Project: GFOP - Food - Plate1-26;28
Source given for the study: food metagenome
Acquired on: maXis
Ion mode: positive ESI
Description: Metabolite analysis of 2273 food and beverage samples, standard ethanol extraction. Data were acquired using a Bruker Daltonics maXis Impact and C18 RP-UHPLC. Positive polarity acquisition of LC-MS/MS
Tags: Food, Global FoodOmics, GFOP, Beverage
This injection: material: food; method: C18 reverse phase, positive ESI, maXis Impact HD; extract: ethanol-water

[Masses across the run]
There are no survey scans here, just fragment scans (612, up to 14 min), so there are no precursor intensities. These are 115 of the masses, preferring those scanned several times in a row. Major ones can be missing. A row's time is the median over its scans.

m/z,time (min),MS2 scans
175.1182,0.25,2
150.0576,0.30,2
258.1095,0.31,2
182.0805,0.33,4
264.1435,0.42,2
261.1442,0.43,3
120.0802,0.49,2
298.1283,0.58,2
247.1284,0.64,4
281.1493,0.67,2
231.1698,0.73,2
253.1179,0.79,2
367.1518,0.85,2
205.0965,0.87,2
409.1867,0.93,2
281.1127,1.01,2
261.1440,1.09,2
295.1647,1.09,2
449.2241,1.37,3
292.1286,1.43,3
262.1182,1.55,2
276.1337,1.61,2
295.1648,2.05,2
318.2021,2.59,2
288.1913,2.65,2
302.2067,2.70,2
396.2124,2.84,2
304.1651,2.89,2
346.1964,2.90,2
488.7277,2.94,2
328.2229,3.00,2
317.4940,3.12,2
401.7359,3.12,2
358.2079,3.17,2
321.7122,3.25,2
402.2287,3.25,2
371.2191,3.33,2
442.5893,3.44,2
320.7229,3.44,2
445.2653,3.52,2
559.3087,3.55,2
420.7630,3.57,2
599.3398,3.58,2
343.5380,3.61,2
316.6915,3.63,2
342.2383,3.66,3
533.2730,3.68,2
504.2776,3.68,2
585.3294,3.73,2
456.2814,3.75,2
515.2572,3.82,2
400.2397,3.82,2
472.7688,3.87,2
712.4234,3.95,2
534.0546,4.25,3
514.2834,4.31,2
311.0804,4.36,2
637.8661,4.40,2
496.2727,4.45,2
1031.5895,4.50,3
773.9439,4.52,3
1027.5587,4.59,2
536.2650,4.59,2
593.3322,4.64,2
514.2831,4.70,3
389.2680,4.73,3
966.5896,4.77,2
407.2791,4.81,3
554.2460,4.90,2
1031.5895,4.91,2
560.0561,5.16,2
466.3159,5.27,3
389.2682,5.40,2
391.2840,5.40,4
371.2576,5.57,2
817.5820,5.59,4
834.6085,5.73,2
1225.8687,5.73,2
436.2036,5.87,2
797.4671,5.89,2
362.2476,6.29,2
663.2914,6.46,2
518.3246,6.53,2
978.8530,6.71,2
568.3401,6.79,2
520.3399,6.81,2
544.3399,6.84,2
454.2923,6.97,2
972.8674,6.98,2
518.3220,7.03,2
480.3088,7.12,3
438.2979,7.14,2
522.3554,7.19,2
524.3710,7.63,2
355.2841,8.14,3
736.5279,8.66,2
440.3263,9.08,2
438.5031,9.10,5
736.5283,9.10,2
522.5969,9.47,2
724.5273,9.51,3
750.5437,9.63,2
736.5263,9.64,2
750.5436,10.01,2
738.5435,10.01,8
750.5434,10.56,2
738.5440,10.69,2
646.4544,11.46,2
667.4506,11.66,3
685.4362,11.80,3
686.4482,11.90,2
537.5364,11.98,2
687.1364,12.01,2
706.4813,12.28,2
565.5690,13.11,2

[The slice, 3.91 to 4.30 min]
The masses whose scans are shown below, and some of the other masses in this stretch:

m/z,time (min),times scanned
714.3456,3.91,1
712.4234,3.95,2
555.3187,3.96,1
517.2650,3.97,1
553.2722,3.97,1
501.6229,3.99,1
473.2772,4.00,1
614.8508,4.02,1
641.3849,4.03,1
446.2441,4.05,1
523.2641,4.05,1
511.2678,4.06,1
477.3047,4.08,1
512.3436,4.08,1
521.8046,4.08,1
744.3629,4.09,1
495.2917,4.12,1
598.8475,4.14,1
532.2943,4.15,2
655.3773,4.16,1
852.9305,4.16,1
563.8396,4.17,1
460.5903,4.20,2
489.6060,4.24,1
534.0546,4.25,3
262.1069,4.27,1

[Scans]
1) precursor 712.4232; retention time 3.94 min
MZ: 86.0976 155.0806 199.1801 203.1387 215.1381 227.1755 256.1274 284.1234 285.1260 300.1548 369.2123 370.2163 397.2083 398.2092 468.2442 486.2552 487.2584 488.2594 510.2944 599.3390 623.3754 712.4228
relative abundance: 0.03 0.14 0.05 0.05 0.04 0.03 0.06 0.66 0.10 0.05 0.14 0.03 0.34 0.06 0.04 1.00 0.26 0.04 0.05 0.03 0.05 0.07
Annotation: Likely formula C33H57N7O10 ([M+H]+, ion C33H58N7O10+). Confidence 0.93. Class: Carboxylic acids and derivatives.
Fragment ions: 712.4228 = C33H58N7O10+ precursor; 623.3754 = C30H51N6O8+ loss of C3H7NO2; 486.2552 = C21H36N5O8+; 256.1274 = C11H18N3O4+; 203.1387 = C9H19N2O3+; 199.1801 = C11H23N2O+; 155.0806 = C7H11N2O2+

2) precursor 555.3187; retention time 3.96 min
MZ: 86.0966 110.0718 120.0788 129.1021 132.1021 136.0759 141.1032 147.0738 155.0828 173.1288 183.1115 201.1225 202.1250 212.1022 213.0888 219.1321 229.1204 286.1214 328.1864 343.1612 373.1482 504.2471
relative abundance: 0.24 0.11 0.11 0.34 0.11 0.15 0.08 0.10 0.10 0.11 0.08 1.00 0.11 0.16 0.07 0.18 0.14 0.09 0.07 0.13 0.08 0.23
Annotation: Fragments with one fitting formula: 136.0759 C8H10NO+, 132.1021 C6H14NO2+, 86.0966 C5H12N+.

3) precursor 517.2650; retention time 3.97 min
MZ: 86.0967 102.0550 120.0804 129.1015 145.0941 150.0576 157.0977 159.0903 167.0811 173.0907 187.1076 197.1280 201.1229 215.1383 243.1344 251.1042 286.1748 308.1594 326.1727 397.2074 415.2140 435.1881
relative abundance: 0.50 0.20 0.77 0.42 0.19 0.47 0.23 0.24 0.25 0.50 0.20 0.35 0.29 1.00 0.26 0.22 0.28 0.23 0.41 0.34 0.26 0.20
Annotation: Fragments with one fitting formula: 173.0907 C7H13N2O3+, 167.0811 C8H11N2O2+, 159.0903 C10H11N2+, 102.0550 C4H8NO2+, 86.0967 C5H12N+.

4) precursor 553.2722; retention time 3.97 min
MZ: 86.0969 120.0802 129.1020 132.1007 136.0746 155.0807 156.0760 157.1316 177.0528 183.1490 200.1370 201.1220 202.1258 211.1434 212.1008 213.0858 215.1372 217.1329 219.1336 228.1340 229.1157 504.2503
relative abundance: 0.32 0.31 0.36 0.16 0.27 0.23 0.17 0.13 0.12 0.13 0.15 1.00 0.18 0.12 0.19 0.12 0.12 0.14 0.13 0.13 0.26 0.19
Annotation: Fragments with one fitting formula: 156.0760 C6H10N3O2+, 86.0969 C5H12N+.

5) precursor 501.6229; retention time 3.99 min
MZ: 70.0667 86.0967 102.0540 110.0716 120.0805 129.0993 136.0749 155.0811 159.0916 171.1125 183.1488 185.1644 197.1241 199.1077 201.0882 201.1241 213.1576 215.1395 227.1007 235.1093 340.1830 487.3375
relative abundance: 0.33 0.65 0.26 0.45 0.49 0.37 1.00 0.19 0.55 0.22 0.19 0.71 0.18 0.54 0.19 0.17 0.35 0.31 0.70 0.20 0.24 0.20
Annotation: Fragments with one fitting formula: 159.0916 C10H11N2+, 155.0811 C7H11N2O2+, 102.0540 C4H8NO2+, 86.0967 C5H12N+.

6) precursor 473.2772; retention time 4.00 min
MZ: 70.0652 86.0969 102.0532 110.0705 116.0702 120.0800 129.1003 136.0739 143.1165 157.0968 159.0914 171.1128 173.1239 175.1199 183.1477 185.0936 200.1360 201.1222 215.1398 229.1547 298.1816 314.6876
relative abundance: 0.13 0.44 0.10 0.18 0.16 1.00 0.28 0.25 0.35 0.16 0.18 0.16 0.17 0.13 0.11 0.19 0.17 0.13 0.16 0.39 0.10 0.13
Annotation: Best ion formula, uncertain: C25H37N4O5+. This scan alone may not settle the call. Confidence 0.72.
Fragment ions: 229.1547 = C11H21N2O3+; 201.1222 = C9H17N2O3+; 185.0936 = C11H11N3+•; 183.1477 = C10H19N2O+; 171.1128 = C8H15N2O2+; 159.0914 = C10H11N2+; 157.0968 = C7H13N2O2+; 143.1165 = C7H15N2O+; 136.0739 = C6H8N4+•; 116.0702 = C5H10NO2+; 110.0705 = C5H8N3+; 86.0969 = C5H12N+; 70.0652 = C4H8N+
Candidates for C25H36N4O5 [M+H]+, with the chance of each: CCC(C)C(NC(=O)C1CCCN1C(=O)C(Cc1ccccc1)NC(=O)C1CCCN1)C(=O)O (in silico): 12%; not listed: 88%

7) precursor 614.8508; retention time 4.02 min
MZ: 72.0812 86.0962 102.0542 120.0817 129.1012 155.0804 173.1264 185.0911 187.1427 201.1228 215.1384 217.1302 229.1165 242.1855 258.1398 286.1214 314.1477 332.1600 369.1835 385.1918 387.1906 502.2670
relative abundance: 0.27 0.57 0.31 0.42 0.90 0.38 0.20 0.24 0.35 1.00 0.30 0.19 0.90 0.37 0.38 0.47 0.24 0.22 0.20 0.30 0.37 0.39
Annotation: Fragments with one fitting formula: 102.0542 C4H8NO2+, 86.0962 C5H12N+, 72.0812 C4H10N+.

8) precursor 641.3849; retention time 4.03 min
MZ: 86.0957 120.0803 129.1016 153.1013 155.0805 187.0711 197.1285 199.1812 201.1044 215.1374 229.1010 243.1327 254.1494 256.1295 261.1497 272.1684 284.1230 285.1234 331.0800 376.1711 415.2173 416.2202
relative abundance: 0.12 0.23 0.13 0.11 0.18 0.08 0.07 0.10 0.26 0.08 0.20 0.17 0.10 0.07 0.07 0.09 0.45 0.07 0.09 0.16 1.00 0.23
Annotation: Likely formula C30H52N6O9 ([M+H]+, ion C30H53N6O9+). Confidence 0.89.
Fragment ions: 415.2173 = C18H31N4O7+; 376.1711 = C15H26N3O8+; 284.1230 = C12H18N3O5+; 254.1494 = C12H20N3O3+; 243.1327 = C11H19N2O4+; 229.1010 = C18H13+; 215.1374 = C10H19N2O3+; 197.1285 = C10H17N2O2+; 155.0805 = C7H11N2O2+; 153.1013 = C8H13N2O+; 86.0957 = C5H12N+

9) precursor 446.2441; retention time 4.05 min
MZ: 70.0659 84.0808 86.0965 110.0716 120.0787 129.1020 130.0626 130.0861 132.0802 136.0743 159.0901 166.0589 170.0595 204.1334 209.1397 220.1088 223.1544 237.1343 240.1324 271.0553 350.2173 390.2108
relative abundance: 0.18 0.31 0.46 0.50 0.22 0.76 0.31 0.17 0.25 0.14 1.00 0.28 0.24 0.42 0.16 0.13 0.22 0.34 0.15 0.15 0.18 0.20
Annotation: Fragments with one fitting formula: 132.0802 C9H10N+, 130.0861 C6H12NO2+, 86.0965 C5H12N+, 84.0808 C5H10N+.

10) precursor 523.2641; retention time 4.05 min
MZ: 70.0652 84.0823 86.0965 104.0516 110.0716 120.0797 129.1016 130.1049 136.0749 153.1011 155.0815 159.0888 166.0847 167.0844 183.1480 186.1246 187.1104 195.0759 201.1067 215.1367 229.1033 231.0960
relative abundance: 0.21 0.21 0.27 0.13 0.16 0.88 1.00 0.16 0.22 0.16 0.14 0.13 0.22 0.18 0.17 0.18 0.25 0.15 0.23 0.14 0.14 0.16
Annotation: Fragments with one fitting formula: 86.0965 C5H12N+, 70.0652 C4H8N+.

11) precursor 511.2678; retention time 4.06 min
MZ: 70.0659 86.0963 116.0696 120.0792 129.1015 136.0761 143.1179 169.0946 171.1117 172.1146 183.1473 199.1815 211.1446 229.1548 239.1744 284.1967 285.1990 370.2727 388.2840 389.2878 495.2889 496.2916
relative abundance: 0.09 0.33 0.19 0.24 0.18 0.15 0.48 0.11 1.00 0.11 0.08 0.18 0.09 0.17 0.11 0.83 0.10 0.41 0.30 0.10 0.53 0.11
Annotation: Fragments with one fitting formula: 143.1179 C7H15N2O+, 116.0696 C5H10NO2+, 86.0963 C5H12N+.

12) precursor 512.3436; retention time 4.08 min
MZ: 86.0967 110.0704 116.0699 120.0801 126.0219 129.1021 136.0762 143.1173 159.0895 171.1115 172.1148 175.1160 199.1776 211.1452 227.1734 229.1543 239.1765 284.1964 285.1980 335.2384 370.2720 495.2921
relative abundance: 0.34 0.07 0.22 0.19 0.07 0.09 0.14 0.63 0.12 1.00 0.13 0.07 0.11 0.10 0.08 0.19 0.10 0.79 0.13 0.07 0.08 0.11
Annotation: Likely formula C25H45N5O6 ([M+H]+, ion C25H46N5O6+). Confidence 0.85.
Fragment ions: 284.1964 = C14H26N3O3+; 229.1543 = C11H21N2O3+; 171.1115 = C8H15N2O2+; 143.1173 = C7H15N2O+; 136.0762 = C8H10NO+; 116.0699 = C5H10NO2+; 110.0704 = C5H8N3+; 86.0967 = C5H12N+

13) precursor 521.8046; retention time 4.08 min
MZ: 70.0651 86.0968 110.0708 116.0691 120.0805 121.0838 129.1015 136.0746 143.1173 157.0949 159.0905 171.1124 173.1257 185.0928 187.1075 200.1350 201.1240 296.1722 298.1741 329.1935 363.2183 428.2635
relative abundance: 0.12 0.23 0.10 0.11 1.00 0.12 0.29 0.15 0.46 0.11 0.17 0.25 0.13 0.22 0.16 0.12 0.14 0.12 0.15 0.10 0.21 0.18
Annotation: Fragments with one fitting formula: 171.1124 C8H15N2O2+, 159.0905 C10H11N2+, 143.1173 C7H15N2O+, 110.0708 C5H8N3+, 86.0968 C5H12N+, 70.0651 C4H8N+.

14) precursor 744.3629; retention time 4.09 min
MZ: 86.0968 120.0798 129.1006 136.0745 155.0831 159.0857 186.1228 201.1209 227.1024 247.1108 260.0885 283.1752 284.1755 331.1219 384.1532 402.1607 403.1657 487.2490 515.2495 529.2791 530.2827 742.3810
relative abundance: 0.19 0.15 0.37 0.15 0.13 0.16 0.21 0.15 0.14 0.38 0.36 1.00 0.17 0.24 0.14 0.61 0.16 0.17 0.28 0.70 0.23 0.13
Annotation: Fragments with one fitting formula: 86.0968 C5H12N+.

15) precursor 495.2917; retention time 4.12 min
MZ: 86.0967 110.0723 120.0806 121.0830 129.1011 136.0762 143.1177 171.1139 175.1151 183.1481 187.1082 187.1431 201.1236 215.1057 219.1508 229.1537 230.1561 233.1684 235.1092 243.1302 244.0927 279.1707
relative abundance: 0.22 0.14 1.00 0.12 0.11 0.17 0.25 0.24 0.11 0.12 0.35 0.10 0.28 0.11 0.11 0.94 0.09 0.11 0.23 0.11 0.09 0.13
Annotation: Fragments with one fitting formula: 143.1177 C7H15N2O+, 86.0967 C5H12N+.

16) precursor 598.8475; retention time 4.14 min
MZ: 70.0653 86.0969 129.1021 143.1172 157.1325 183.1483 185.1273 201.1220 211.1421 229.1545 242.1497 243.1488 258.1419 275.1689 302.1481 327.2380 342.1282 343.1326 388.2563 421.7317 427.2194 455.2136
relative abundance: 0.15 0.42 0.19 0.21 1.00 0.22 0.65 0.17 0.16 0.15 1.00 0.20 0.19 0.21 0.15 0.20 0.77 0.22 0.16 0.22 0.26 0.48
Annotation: Fragments with one fitting formula: 86.0969 C5H12N+, 70.0653 C4H8N+.

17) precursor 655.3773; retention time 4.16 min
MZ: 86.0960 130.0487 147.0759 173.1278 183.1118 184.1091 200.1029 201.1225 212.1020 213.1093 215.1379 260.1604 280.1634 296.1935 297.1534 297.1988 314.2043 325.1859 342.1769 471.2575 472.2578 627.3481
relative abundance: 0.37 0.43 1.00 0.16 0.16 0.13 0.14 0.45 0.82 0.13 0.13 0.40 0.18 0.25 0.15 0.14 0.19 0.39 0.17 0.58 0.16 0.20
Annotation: Fragments with one fitting formula: 173.1278 C8H17N2O2+, 147.0759 C5H11N2O3+, 130.0487 C5H8NO3+, 86.0960 C5H12N+.

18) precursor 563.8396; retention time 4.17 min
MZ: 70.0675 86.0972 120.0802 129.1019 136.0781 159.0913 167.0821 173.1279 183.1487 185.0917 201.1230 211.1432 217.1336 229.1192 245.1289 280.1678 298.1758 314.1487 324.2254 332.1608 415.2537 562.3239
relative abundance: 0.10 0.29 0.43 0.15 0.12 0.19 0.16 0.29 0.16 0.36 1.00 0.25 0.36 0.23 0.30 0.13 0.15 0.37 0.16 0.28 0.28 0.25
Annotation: Fragments with one fitting formula: 173.1279 C8H17N2O2+, 159.0913 C10H11N2+.

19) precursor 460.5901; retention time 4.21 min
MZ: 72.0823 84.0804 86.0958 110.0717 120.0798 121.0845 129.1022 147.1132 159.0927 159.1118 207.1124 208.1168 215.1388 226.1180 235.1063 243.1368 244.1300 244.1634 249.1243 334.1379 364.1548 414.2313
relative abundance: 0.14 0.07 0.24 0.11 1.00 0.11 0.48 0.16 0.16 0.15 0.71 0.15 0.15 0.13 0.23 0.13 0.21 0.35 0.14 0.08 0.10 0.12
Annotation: Fragments with one fitting formula: 86.0958 C5H12N+, 84.0804 C5H10N+.

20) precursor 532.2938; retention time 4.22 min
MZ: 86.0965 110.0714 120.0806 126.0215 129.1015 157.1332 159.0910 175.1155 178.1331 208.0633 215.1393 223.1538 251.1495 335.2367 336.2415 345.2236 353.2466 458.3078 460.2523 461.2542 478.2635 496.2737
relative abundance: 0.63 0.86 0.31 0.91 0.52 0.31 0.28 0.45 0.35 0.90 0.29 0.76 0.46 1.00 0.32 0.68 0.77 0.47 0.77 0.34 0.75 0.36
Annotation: Composition C26H46NO8S+; not identified further. Confidence 0.98. Class: Steroids and steroid derivatives.
Fragment ions: 460.2523 = C26H38NO4S+; 458.3078 = C24H44NO7+ loss of C2H2OS; 353.2466 = C24H33O2+; 335.2367 = C24H31O+; 251.1495 = C14H21NO3+•; 223.1538 = C10H23O5+; 208.0633 = C7H14NO4S+; 126.0215 = C2H8NO3S+; 86.0965 = C5H12N+
Candidates for C26H45NO8S [M+H]+, with the chance of each: CC(CCC(=O)NCCS(=O)(=O)O)C1CCC2C3C(O)CC4C(O)C(O)CCC4(C)C3CC(O)C12C: 10%; CCC12CCC(O)CC1C(O)C(O)C1C3CCC(C(C)CCC(=O)NCCS(=O)(=O)O)C3C(O)CC12: 6%; not listed: 84%

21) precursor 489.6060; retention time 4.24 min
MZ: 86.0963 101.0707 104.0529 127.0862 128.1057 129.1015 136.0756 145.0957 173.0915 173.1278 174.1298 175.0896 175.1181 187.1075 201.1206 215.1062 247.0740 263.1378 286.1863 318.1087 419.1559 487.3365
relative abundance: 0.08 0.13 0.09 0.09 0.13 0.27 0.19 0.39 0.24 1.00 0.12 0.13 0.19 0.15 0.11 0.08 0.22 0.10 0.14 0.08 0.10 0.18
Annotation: Fragments with one fitting formula: 173.0915 C7H13N2O3+, 136.0756 C8H10NO+, 127.0862 C6H11N2O+, 101.0707 C4H9N2O+, 86.0963 C5H12N+.

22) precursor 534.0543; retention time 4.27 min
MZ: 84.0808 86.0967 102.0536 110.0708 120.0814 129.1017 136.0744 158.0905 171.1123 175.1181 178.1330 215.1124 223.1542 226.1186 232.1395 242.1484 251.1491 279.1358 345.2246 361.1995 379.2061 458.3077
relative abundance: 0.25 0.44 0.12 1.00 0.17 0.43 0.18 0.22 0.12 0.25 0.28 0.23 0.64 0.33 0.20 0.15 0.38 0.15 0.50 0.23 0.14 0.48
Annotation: Fragments with one fitting formula: 171.1123 C8H15N2O2+, 110.0708 C5H8N3+, 86.0967 C5H12N+, 84.0808 C5H10N+.

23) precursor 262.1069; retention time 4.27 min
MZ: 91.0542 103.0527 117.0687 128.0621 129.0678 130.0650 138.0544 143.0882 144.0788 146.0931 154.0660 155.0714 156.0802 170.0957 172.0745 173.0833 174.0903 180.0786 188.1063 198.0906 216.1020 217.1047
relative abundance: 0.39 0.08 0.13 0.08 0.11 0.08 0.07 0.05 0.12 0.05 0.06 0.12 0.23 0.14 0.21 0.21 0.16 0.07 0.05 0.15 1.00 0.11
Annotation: Likely formula C14H15NO4 ([M+H]+, ion C14H16NO4+). Confidence 0.91.
Fragment ions: 216.1020 = C13H14NO2+ loss of CH2O2; 198.0906 = C13H12NO+ loss of CH2O2 + H2O; 188.1063 = C12H14NO+ loss of C2H2O3; 174.0903 = C11H12NO+ loss of C3H4O3; 173.0833 = C11H11NO+•; 172.0745 = C11H10NO+ loss of C3H6O3; 170.0957 = C12H12N+ loss of C2H4O4; 156.0802 = C11H10N+; 155.0714 = C11H9N+•; 138.0544 = C7H8NO2+; 130.0650 = C9H8N+; 117.0687 = C9H9+; 91.0542 = C7H7+

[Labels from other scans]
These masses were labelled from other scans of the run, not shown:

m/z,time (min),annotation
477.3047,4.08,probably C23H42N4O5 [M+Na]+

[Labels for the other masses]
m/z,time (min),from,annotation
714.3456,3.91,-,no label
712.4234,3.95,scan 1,probably C33H57N7O10 [M+H]+
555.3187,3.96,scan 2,no label
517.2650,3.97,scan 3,no label
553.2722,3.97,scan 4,no label
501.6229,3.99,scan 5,no label
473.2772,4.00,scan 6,tentatively C25H37N4O5+
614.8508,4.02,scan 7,no label
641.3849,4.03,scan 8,probably C30H52N6O9 [M+H]+
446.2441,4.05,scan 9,no label
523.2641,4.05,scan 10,no label
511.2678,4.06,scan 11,no label
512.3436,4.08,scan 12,probably C25H45N5O6 [M+H]+
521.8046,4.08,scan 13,no label
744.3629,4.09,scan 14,no label
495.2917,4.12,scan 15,no label
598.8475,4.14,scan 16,no label
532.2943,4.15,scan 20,C26H46NO8S+
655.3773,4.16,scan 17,no label
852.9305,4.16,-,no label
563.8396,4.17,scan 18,no label
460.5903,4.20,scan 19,no label
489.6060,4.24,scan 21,no label
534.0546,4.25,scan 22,no label
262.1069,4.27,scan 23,probably C14H15NO4 [M+H]+